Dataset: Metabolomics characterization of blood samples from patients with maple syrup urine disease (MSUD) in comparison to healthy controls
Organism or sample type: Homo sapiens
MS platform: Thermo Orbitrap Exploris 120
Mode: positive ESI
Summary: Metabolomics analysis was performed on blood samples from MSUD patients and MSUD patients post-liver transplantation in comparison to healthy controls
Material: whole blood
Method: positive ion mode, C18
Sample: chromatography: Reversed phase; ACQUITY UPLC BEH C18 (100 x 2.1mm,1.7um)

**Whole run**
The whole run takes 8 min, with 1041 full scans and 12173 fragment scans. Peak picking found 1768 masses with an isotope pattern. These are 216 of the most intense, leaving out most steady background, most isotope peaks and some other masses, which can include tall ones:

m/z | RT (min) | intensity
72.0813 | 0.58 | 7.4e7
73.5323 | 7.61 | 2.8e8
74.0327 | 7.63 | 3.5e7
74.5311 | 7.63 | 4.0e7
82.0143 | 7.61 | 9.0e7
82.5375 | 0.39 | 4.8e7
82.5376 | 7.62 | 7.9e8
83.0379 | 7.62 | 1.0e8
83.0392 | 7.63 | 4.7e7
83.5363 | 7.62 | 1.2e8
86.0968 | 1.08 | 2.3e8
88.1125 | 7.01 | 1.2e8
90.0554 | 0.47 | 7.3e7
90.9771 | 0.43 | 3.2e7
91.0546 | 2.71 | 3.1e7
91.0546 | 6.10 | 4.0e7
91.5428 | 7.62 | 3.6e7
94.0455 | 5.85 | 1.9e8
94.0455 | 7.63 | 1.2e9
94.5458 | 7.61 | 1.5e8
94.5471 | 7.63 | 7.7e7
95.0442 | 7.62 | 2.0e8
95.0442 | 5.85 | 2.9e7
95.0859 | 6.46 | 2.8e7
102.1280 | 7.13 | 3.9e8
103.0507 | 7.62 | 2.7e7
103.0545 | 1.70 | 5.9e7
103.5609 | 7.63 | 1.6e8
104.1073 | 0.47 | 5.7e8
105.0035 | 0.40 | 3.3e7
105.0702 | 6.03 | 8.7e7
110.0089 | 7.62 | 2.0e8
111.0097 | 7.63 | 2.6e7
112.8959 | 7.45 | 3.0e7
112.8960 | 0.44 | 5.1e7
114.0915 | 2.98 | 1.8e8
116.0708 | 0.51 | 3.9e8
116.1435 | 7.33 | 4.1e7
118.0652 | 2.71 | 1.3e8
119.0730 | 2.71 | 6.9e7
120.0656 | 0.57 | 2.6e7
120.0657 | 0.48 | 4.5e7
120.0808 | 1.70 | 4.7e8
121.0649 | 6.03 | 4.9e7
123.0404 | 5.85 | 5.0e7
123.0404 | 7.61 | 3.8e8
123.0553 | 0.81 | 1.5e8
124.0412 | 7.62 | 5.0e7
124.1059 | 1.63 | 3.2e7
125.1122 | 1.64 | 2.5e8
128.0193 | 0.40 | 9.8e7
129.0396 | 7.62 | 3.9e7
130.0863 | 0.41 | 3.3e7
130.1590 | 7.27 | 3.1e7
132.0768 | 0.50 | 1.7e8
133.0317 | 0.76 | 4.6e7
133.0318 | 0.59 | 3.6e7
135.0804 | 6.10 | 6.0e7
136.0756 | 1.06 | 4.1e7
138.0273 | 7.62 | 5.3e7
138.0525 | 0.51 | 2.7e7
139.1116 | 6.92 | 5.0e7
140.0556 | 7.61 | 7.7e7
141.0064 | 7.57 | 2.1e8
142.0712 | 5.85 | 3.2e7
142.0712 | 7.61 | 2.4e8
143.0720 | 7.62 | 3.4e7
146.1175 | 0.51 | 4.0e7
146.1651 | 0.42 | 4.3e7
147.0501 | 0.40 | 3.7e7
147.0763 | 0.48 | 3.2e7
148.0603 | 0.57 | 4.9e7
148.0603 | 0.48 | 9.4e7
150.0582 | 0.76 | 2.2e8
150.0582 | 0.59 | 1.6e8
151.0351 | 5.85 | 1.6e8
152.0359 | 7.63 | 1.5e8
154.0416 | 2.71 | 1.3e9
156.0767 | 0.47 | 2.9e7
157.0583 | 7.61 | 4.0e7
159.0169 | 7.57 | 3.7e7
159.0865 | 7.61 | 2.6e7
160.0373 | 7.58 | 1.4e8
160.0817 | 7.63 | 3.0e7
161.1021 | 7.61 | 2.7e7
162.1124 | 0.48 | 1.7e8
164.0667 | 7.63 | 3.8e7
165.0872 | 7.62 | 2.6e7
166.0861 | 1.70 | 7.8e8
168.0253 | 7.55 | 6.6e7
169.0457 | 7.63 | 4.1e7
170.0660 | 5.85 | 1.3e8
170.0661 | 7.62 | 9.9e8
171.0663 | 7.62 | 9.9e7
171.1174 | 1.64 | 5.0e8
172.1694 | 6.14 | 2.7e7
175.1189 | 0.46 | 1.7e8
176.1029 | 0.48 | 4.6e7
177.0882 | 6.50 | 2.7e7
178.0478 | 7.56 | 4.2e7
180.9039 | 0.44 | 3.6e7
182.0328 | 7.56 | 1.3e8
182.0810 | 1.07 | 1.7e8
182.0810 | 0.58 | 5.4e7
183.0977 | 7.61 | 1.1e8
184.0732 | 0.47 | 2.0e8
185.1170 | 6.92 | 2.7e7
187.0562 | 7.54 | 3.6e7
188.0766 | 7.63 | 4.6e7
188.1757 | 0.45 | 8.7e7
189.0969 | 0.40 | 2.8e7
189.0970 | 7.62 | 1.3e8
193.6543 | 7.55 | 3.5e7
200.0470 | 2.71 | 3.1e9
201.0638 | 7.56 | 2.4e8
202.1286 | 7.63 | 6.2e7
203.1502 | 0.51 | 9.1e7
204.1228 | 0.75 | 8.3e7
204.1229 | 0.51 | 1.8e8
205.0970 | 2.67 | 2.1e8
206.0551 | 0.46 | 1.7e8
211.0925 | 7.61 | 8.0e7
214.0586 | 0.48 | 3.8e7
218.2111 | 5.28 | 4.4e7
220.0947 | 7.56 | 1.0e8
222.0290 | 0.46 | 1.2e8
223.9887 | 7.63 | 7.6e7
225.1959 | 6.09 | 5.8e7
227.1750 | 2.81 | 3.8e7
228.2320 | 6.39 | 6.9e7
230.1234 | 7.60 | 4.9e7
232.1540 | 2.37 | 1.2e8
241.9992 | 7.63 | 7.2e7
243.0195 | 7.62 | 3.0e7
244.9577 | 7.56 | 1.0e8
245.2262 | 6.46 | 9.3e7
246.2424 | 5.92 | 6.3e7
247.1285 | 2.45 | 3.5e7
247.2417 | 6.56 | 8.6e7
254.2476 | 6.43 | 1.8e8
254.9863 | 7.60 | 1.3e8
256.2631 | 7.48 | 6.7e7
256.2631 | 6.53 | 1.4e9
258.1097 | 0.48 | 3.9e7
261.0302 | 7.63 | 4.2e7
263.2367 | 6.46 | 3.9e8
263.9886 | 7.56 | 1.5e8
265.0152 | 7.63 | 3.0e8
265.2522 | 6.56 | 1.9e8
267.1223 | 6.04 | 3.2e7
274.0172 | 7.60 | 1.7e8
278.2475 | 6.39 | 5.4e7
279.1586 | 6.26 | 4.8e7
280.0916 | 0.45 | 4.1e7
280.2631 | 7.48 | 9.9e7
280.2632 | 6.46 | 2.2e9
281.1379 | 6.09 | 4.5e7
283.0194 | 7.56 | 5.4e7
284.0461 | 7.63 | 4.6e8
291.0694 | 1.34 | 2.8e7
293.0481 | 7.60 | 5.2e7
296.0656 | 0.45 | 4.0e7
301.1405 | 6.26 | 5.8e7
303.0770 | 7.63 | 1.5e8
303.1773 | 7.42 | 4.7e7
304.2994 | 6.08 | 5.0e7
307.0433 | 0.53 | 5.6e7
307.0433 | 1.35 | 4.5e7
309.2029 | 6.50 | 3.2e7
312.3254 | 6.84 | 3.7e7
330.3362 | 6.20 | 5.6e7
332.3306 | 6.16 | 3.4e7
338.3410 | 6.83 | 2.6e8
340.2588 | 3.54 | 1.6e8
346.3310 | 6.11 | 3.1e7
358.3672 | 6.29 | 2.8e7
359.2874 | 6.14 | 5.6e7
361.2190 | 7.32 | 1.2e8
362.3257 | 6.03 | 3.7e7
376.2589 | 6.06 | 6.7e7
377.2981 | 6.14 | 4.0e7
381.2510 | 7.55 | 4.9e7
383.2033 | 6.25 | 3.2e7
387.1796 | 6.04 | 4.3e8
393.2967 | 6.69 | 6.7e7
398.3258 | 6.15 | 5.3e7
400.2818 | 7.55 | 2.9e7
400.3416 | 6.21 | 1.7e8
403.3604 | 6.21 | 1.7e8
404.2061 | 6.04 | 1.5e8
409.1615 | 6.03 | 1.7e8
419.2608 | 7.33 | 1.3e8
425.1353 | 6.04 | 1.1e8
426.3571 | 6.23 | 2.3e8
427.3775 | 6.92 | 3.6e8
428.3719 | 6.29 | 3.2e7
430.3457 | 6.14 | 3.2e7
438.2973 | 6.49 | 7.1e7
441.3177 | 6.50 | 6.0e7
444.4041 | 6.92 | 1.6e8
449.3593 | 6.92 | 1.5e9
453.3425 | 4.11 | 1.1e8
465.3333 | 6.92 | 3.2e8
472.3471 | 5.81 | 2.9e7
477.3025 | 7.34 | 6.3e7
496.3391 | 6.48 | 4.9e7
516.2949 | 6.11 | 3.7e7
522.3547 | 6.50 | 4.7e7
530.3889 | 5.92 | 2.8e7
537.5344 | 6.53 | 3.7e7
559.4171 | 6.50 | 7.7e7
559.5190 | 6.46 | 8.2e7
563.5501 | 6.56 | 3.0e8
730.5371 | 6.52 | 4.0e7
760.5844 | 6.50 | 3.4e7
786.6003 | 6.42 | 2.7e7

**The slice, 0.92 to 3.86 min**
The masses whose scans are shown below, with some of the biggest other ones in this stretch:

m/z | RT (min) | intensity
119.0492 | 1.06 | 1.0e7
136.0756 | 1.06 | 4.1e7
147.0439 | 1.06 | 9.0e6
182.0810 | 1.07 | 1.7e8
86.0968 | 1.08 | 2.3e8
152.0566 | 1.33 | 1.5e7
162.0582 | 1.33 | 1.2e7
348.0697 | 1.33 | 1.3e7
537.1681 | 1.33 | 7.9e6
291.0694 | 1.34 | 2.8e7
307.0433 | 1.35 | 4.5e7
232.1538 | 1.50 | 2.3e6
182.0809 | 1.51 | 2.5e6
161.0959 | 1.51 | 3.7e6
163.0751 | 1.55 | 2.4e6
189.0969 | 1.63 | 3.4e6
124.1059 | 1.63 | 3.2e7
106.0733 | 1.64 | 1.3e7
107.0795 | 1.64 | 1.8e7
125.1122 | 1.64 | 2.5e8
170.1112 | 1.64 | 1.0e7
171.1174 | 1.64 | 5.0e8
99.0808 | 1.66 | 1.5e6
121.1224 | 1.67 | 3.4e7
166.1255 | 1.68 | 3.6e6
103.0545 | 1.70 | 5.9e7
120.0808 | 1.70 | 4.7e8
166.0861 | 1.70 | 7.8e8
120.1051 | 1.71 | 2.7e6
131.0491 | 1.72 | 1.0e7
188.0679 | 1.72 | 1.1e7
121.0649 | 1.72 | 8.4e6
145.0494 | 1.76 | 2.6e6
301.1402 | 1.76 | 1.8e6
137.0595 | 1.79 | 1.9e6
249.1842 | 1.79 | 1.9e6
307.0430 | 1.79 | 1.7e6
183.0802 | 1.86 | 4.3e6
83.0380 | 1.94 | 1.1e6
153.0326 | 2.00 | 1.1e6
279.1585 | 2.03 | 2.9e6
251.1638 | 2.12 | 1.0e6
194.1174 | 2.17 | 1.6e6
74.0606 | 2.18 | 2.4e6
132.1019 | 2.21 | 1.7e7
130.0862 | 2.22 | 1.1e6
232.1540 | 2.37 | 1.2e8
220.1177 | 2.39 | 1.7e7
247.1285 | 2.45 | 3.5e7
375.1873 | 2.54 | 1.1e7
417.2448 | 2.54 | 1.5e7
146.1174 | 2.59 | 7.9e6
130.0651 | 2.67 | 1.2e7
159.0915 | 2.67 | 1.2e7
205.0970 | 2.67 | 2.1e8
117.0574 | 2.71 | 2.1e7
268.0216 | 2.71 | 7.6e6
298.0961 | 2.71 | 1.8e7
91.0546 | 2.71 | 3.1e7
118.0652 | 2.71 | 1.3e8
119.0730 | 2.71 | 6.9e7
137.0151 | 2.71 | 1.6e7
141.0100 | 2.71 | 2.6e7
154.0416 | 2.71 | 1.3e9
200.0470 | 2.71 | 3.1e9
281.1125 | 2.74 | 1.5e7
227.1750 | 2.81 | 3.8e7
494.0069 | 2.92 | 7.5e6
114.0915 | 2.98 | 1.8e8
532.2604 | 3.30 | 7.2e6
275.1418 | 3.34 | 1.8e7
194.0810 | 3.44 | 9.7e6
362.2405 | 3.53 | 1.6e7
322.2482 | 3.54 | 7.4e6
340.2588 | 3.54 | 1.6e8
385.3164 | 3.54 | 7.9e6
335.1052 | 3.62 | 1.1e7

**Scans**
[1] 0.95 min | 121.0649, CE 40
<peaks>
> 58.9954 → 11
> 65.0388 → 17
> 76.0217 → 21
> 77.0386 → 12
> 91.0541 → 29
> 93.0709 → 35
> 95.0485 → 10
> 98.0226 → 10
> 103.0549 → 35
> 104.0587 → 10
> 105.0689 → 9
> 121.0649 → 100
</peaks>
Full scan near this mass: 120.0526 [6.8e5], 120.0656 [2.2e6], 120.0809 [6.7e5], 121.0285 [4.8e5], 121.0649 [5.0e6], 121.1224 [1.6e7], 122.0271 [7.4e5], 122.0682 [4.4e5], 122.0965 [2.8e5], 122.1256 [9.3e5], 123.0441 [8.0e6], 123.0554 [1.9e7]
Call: Composition C8H9O+; not identified further. A better scan would help confirm this. (p = 0.97) The spectrum may be mixed.
Peaks:
65.0388 C5H5+ (C3H4O lost)
77.0386 C6H5+ (C2H4O lost)
91.0541 C7H7+ (CH2O lost)
93.0709 C7H9+ (CO lost)
95.0485 C6H7O+ (C2H2 lost)
103.0549 C8H7+ (H2O lost)
121.0649 C8H9O+ precursor

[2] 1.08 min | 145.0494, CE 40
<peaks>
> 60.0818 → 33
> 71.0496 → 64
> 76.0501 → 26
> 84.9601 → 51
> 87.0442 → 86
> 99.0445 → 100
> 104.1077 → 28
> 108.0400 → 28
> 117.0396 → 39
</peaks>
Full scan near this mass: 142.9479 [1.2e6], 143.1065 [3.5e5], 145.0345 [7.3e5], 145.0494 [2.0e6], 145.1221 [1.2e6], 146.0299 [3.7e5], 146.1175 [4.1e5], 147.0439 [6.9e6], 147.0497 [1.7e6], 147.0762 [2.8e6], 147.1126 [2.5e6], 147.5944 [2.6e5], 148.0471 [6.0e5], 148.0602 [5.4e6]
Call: Composition C6H9O4+; not identified further. (p = 1.00).
Peaks:
71.0496 C4H7O+ (C2H2O3 lost)
87.0442 C4H7O2+ (C2H2O2 lost)
99.0445 C5H7O2+ (CH2O2 lost)

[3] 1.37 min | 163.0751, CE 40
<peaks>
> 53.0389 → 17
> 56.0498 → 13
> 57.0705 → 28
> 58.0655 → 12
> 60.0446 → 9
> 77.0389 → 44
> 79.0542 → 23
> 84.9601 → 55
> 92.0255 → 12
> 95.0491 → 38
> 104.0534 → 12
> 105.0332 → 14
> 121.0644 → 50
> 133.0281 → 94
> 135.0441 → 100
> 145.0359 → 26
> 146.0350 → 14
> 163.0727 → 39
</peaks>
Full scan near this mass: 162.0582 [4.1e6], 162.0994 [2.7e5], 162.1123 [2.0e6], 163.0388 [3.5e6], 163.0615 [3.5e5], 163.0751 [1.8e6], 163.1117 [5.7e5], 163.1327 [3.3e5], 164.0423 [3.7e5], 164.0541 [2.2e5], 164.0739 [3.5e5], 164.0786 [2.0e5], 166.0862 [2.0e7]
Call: Composition C10H11O2+; not identified further. (p = 0.99).
Chance of each structure for C10H12O3 [M+H-H2O]+:
Ethyl 4-methoxybenzoate, CCOC(=O)c1ccc(OC)cc1: 36%
something else: 64%
Peaks:
53.0389 C4H5+
77.0389 C6H5+ (C4H6O2 lost)
79.0542 C6H7+ (C4H4O2 lost)
92.0255 C6H4O+•
95.0491 C6H7O+ (C4H4O lost)
105.0332 C7H5O+ (C3H6O lost)
121.0644 C8H9O+ (C2H2O lost)
133.0281 C8H5O2+ (C2H6 lost)
135.0441 C8H7O2+ (C2H4 lost)

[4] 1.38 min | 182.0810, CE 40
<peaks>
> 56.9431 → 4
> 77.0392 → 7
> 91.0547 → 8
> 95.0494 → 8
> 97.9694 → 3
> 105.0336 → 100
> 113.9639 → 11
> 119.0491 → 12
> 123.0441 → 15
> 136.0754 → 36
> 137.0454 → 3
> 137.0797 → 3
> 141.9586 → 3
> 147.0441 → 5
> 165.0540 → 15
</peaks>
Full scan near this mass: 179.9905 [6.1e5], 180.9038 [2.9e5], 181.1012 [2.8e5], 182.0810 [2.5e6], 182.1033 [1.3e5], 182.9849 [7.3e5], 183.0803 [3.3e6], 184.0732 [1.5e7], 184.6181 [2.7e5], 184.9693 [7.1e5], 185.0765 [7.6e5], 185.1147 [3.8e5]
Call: Likely formula C9H11NO3 ([M+H]+, ion C9H12NO3+). (p = 0.85).
Peaks:
77.0392 C6H5+
91.0547 C7H7+ (C2H5NO3 lost)
95.0494 C6H7O+ (C3H5NO2 lost)
105.0336 C7H5O+ (C2H7NO2 lost)
119.0491 C8H7O+ (CH5NO2 lost)
123.0441 C7H7O2+ (C2H5NO lost)
136.0754 C8H10NO+ (CH2O2 lost)
147.0441 C9H7O2+ (H2O + NH3 lost)
165.0540 C9H9O3+ (NH3 lost)

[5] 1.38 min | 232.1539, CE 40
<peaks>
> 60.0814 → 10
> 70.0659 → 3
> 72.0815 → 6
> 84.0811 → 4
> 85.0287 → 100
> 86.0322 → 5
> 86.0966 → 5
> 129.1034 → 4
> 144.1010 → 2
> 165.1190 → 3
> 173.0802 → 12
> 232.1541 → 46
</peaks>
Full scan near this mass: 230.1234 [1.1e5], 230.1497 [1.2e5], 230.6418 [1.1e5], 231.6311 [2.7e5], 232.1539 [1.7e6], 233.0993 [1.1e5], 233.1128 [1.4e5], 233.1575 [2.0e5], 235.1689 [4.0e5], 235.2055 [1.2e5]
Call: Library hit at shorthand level: CAR 4:0 | C11H21NO4 | [M+H]+.
Peaks:
60.0814 C3H10N+
85.0287 C4H5O2+
173.0802 C8H13O4+ (C3H9N lost)
232.1541 C11H22NO4+ precursor

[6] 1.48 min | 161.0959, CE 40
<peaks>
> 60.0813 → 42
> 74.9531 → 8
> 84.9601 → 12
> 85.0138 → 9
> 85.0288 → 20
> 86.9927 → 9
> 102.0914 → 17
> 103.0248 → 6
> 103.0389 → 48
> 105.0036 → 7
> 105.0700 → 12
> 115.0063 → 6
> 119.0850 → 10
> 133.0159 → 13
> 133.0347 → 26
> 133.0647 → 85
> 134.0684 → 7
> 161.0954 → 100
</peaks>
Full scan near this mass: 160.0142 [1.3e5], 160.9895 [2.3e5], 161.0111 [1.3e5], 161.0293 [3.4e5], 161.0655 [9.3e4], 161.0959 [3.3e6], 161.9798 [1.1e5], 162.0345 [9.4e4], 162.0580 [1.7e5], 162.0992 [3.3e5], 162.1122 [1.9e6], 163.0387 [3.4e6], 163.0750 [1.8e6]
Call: Composition C11H13O+; not identified further.

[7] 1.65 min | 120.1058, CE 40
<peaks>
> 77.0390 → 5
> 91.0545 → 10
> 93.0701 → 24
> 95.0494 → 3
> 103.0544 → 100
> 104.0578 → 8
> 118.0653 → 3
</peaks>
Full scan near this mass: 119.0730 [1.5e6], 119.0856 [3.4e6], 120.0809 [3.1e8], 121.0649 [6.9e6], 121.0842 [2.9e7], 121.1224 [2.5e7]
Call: No confident match or formula. The spectrum may be mixed.

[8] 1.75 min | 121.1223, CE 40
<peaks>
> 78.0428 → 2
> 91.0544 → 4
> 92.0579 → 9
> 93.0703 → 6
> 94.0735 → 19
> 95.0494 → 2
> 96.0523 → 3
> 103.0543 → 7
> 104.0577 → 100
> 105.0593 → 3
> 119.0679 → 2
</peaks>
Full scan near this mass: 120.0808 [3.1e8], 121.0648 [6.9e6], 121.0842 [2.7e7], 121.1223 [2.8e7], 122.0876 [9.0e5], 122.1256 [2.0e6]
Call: No annotation. The spectrum may be mixed.

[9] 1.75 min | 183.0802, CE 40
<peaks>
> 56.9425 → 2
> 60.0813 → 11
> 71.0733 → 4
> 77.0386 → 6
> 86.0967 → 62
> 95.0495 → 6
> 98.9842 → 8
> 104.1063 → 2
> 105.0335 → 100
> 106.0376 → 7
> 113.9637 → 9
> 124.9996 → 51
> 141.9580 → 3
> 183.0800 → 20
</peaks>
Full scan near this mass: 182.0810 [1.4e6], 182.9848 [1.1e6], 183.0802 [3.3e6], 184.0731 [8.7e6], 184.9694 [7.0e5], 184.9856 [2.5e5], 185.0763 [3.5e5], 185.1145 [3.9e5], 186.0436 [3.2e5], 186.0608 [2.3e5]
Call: Mass differences fit C6H6 to 105.0335. Small ions: 95.0495 C6H7O+, 86.0967 C5H12N+, 77.0386 C6H5+, 60.0813 C3H10N+. Possible markers: 86.0967 (leucine or isoleucine immonium).

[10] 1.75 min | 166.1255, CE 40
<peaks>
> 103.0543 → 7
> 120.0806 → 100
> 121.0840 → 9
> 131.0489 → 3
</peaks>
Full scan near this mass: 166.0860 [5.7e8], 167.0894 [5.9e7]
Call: No confident match or formula. The spectrum may be mixed.

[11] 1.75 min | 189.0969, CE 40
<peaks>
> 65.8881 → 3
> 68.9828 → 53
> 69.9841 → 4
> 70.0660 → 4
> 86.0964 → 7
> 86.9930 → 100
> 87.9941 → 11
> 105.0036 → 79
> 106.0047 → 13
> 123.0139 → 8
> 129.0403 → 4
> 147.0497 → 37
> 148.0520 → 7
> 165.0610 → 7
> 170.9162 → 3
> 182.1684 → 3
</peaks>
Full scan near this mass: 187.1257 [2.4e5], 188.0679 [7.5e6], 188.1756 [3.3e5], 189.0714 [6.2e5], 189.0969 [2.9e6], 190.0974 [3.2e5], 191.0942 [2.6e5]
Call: Mass differences fit C3H6 to 147.0497.

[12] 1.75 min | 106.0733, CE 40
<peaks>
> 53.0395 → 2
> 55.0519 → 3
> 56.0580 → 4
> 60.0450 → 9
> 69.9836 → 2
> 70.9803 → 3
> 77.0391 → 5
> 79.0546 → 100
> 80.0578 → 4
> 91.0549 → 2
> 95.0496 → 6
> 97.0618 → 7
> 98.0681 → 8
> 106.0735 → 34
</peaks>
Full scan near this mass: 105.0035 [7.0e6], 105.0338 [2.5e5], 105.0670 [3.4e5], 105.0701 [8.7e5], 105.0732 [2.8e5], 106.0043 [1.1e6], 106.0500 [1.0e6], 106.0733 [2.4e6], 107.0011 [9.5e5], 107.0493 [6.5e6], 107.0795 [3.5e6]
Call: Small ions: 60.0450 C2H6NO+. The spectrum may be mixed.

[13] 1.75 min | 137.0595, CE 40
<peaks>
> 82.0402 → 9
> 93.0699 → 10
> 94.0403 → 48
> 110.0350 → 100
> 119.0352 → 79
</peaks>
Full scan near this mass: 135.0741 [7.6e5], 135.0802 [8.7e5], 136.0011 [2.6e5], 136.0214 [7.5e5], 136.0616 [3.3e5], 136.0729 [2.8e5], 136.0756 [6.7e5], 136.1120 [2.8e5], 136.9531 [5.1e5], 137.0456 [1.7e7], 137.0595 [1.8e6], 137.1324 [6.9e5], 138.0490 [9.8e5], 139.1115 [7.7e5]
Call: Likely formula C8H8O2 ([M+H]+, ion C8H9O2+). The spectrum may be mixed.

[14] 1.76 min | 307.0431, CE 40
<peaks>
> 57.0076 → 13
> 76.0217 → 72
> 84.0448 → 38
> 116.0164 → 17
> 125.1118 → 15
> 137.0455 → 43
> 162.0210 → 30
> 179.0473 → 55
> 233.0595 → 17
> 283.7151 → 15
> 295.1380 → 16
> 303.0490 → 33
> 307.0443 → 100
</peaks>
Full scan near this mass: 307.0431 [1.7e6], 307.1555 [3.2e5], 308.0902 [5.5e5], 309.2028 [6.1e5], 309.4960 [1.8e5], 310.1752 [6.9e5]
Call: Small ions: 137.0455 C5H5N4O+, 84.0448 C4H6NO+. Possible markers: 84.0448 (glutamate or glutamine fragment).

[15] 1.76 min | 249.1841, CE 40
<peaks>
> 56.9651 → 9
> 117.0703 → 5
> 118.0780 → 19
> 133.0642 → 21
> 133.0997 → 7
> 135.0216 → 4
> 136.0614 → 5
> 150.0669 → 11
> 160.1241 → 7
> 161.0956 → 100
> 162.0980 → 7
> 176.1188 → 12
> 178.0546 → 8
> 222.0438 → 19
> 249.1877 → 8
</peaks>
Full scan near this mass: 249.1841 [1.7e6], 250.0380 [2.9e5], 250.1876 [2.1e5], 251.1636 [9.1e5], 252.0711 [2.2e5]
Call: Best ion formula, uncertain: C16H25O2+. The call may need more than this one scan. (p = 0.62).
Peaks:
117.0703 C9H9+
118.0780 C9H10+•
133.0642 C9H9O+
150.0669 C9H10O2+•
161.0956 C11H13O+ (C5H12O lost)
249.1877 C16H25O2+ precursor

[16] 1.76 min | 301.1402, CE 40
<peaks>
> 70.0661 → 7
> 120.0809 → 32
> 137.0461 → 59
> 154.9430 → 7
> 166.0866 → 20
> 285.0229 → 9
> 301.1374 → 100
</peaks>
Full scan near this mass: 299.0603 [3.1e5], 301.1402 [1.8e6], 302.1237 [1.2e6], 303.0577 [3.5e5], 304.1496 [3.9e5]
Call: Small ions: 166.0866 C9H12NO2+, 137.0461 C5H5N4O+, 120.0809 C8H10N+. Possible markers: 120.0809 (phenylalanine immonium).

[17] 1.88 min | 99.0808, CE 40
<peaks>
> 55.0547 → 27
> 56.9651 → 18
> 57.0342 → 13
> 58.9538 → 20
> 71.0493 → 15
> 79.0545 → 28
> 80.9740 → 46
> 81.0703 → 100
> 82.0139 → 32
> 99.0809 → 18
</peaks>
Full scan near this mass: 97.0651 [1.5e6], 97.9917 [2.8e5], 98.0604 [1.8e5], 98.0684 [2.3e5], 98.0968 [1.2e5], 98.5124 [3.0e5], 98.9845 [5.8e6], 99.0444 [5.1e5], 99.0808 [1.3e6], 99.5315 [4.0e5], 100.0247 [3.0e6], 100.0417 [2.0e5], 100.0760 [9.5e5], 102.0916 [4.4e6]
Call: Likely formula C6H10O ([M+H]+, ion C6H11O+). (p = 0.72) The spectrum may be mixed.
Chance of each structure for C6H10O [M+H]+:
Mesityl oxide, CC(=O)C=C(C)C: 12%
Cyclohexanone, O=C1CCCCC1: 5%
something else: 83%
Peaks:
55.0547 C4H7+ (C2H4O lost)
57.0342 C3H5O+ (C3H6 lost)
71.0493 C4H7O+ (C2H4 lost)
81.0703 C6H9+ (H2O lost)
99.0809 C6H11O+ precursor

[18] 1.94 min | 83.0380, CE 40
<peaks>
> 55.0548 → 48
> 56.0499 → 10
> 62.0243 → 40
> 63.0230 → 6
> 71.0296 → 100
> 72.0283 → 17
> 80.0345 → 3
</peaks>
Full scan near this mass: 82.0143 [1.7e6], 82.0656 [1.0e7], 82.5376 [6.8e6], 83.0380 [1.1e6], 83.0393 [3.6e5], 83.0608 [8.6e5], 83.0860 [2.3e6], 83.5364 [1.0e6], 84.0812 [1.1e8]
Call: Unassigned. The spectrum may be mixed.

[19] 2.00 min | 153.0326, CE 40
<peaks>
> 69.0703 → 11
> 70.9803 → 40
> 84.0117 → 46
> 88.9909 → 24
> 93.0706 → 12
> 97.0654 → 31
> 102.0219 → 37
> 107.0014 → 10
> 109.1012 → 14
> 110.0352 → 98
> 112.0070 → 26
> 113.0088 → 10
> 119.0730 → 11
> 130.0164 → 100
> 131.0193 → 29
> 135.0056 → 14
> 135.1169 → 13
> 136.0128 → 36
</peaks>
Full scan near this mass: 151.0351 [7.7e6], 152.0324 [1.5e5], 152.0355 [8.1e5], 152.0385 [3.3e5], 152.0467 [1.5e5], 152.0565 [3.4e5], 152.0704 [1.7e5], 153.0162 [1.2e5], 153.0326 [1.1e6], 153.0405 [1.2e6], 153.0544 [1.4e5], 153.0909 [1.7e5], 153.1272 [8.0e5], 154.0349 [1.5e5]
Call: Small ions: 69.0703 C5H9+. The spectrum may be mixed.

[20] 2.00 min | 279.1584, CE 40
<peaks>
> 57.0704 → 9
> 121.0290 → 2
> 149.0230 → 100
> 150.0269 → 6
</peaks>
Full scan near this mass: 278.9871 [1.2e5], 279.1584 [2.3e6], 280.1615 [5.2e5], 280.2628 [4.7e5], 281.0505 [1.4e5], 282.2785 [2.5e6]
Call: Tentatively Dibutyl phthalate, CCCCOC(=O)c1ccccc1C(=O)OCCCC or a related isomer (C16H22O4, [M+H]+). (p = 0.67).
Peaks:
57.0704 C4H9+
149.0230 C8H5O3+

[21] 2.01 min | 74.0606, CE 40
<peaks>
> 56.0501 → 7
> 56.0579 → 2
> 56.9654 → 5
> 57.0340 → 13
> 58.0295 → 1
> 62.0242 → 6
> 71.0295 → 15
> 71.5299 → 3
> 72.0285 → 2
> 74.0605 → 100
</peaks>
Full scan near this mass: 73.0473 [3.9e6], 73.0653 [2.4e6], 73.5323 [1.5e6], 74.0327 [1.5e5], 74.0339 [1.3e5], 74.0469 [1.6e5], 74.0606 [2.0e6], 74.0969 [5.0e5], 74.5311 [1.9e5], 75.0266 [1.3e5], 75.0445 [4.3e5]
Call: Likely formula C3H7NO ([M+H]+, ion C3H8NO+). The spectrum may be mixed.

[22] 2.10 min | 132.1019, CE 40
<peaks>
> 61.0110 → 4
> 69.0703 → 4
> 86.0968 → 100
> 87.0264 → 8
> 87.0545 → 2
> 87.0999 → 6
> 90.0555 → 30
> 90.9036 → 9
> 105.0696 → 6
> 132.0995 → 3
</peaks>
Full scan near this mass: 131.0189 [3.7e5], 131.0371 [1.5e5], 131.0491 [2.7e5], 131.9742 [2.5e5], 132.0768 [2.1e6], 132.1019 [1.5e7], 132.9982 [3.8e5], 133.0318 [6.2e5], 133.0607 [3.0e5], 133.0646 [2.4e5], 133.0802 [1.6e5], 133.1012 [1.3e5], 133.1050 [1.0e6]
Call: Tentatively Leucine, CC(C)CC(N)C(=O)O or a related isomer (C6H13NO2, [M+H]+). A better scan would help confirm this. (p = 0.60).
Peaks:
69.0703 C5H9+ (CH5NO2 lost)
86.0968 C5H12N+ (CH2O2 lost)
90.0555 C3H8NO2+ (C3H6 lost)

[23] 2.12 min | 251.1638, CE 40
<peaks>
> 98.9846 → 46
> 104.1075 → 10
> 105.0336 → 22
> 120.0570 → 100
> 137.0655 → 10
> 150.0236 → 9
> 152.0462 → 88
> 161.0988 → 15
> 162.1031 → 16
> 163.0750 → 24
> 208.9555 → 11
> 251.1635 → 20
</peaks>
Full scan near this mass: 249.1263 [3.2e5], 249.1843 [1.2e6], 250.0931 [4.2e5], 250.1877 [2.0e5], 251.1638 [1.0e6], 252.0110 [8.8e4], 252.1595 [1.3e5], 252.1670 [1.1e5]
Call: Small ions: 162.1031 C9H12N3+, 104.1075 C5H14NO+.

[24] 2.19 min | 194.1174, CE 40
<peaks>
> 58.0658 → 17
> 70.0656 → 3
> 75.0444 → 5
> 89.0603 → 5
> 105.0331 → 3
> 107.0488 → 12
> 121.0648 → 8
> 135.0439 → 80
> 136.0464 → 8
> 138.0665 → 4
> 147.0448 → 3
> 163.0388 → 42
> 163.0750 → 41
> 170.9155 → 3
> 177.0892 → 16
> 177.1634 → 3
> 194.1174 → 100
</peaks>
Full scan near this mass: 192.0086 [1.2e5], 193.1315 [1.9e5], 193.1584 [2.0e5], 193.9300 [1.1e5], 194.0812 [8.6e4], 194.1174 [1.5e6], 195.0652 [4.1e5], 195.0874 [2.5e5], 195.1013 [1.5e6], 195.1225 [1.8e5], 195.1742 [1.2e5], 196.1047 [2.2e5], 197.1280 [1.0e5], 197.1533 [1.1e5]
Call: Likely formula C11H15NO2 ([M+H]+, ion C11H16NO2+). (p = 0.79).
Chance of each structure for C11H15NO2 [M+H]+:
3,4-Methylenedioxy-N-methylamphetamine (MDMA), CNC(C)Cc1ccc2c(c1)OCO2: 12%
n-methylsalsolinol, CC1c2cc(O)c(O)cc2CCN1C: 5%
4-[2-(methylamino)propyl]benzoic acid, CNC(C)Cc1ccc(C(=O)O)cc1: 4%
something else: 79%
Peaks:
58.0658 C3H8N+
75.0444 C3H7O2+
107.0488 C7H7O+ (C4H9NO lost)
121.0648 C8H9O+ (C3H7NO lost)
135.0439 C8H7O2+ (C3H9N lost)
163.0750 C10H11O2+ (CH5N lost)
194.1174 C11H16NO2+ precursor

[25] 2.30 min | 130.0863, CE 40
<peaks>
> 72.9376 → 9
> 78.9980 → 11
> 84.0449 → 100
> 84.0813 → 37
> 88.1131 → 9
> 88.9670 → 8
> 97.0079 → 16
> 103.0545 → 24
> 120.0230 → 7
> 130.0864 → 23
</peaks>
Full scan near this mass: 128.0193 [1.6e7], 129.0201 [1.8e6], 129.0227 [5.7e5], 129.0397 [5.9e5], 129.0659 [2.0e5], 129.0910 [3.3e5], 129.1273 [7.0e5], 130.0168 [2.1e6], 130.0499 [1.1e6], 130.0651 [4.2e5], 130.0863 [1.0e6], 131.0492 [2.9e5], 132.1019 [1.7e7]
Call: Likely formula C6H11NO2 ([M+H]+, ion C6H12NO2+). A better scan would help confirm this. (p = 0.91) The spectrum may be mixed.
Chance of each structure for C6H11NO2 [M+H]+:
Pipecolic acid, O=C(O)C1CCCCN1: 6%
2-imino-3-methylpentanoic acid, CCC(C)C(=N)C(=O)O: 5%
2-iminohexanoic acid, CCCCC(=N)C(=O)O: 4%
something else: 85%
Peaks:
84.0449 C4H6NO+ (C2H6O lost)
84.0813 C5H10N+ (CH2O2 lost)
130.0864 C6H12NO2+ precursor

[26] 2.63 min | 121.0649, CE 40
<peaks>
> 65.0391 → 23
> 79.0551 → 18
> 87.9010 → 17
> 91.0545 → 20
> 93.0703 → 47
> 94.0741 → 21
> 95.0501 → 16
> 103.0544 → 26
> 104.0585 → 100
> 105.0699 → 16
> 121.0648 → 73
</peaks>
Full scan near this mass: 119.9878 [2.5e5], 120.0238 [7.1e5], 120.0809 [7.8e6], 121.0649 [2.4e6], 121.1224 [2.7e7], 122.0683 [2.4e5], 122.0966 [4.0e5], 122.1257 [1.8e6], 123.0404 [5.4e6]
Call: Composition C8H9O+; not identified further. The spectrum may be mixed.

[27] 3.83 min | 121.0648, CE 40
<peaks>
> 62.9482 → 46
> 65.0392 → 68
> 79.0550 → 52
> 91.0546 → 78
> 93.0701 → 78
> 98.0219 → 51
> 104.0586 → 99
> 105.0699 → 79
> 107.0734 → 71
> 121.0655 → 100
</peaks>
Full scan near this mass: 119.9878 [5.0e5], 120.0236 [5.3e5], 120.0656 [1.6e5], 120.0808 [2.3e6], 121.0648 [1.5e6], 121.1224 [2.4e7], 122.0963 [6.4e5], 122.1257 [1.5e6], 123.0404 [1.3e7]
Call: Composition C8H9O+; not identified further. The spectrum may be mixed.

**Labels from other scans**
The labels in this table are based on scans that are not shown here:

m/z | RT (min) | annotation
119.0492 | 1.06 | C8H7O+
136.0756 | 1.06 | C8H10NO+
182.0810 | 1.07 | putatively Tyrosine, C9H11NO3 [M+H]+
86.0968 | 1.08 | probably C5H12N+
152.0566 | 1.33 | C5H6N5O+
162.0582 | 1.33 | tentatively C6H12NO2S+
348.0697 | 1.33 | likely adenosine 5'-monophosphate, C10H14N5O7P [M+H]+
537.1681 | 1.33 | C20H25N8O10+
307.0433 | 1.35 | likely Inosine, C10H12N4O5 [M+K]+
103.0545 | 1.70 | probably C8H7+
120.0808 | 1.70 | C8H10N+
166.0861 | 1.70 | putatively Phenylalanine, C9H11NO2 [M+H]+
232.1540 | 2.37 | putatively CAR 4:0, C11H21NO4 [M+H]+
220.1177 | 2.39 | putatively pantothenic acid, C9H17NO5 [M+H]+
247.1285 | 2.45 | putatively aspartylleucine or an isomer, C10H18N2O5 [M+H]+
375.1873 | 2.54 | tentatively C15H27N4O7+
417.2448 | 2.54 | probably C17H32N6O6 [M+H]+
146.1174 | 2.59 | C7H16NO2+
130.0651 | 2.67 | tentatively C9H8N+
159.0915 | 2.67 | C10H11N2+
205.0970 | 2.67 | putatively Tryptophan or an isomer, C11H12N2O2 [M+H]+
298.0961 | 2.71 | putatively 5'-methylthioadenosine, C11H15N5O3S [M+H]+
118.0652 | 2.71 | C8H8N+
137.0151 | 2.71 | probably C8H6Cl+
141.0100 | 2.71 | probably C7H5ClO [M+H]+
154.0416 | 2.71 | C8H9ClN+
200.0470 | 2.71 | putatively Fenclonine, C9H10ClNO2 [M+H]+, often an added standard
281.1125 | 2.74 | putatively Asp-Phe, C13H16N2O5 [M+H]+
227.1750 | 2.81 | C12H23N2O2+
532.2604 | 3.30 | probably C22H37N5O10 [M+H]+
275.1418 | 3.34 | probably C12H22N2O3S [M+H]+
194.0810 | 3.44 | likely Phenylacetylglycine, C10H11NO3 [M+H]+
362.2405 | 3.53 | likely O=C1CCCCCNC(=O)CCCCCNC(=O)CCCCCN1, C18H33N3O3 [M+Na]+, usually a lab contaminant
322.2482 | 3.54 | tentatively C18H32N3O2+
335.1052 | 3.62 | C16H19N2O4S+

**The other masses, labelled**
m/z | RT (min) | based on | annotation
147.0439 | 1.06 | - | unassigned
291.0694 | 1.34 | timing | probably [M+Na]+ of the molecule that gives 307.0433 (likely Inosine)
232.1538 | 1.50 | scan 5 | putatively CAR 4:0, C11H21NO4 [M+H]+
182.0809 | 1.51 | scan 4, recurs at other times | probably C9H11NO3 [M+H]+ (perhaps background, or a peak's tail)
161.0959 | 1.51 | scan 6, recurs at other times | probably C11H13O+ (perhaps background, or a peak's tail)
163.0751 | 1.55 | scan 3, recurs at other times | C10H11O2+ (perhaps background, or a peak's tail)
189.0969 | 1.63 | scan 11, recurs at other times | unassigned (perhaps background, or a peak's tail)
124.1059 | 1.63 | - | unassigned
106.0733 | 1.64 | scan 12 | unassigned
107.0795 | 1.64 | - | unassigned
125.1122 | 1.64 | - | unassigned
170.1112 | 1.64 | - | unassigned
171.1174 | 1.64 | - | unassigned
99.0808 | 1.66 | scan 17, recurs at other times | probably C6H10O [M+H]+ (the spectrum may be mixed) (perhaps background, or a peak's tail)
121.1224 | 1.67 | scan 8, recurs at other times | unassigned (perhaps background, or a peak's tail)
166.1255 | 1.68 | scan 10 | unassigned
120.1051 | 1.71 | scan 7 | unassigned
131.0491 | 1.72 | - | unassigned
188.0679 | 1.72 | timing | probably [M+Na]+ of the molecule that gives 166.0861 (putatively Phenylalanine)
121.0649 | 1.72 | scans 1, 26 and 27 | probably C8H9O+ (the spectrum may be mixed)
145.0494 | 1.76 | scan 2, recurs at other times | C6H9O4+ (perhaps background, or a peak's tail)
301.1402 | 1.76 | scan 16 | unassigned
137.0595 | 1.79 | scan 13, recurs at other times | probably C8H8O2 [M+H]+ (the spectrum may be mixed) (perhaps background, or a peak's tail)
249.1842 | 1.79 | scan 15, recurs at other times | tentatively C16H25O2+ (perhaps background, or a peak's tail)
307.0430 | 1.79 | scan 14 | unassigned
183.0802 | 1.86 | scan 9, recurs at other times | unassigned (perhaps background, or a peak's tail)
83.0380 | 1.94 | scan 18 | unassigned
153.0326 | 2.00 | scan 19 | unassigned
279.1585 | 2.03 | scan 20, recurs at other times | tentatively Dibutyl phthalate or an isomer, C16H22O4 [M+H]+, usually a lab contaminant (perhaps background, or a peak's tail)
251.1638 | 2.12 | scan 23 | unassigned
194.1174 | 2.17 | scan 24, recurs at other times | probably C11H15NO2 [M+H]+ (perhaps background, or a peak's tail)
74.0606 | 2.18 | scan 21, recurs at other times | probably C3H7NO [M+H]+ (the spectrum may be mixed) (perhaps background, or a peak's tail)
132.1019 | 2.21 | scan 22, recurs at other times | tentatively Leucine or an isomer, C6H13NO2 [M+H]+ (perhaps background, or a peak's tail)
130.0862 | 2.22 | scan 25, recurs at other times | probably C6H11NO2 [M+H]+ (the spectrum may be mixed) (perhaps background, or a peak's tail)
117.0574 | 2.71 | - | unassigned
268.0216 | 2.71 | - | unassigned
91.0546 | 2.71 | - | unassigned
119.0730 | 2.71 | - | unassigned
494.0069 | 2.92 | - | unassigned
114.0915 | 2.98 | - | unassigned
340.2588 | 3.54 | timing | probably [M+H]+ of the molecule that gives 362.2405 (likely O=C1CCCCCNC(=O)CCCCCNC(=O)CCCCCN1), usually a lab contaminant
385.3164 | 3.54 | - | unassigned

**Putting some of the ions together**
- At 1.35 min, 2 masses probably come from one molecule, likely Inosine (C10H12N4O5): 307.0433 [M+K]+ and 291.0694 [M+Na]+.
- At 1.70 min, 2 masses probably come from one molecule, putatively Phenylalanine (C9H11NO2): 166.0861 [M+H]+ and 188.0679 [M+Na]+.
- At 3.53 min, 2 masses probably come from one molecule, likely O=C1CCCCCNC(=O)CCCCCNC(=O)CCCCCN1 (C18H33N3O3), usually a lab contaminant: 362.2405 [M+Na]+ and 340.2588 [M+H]+.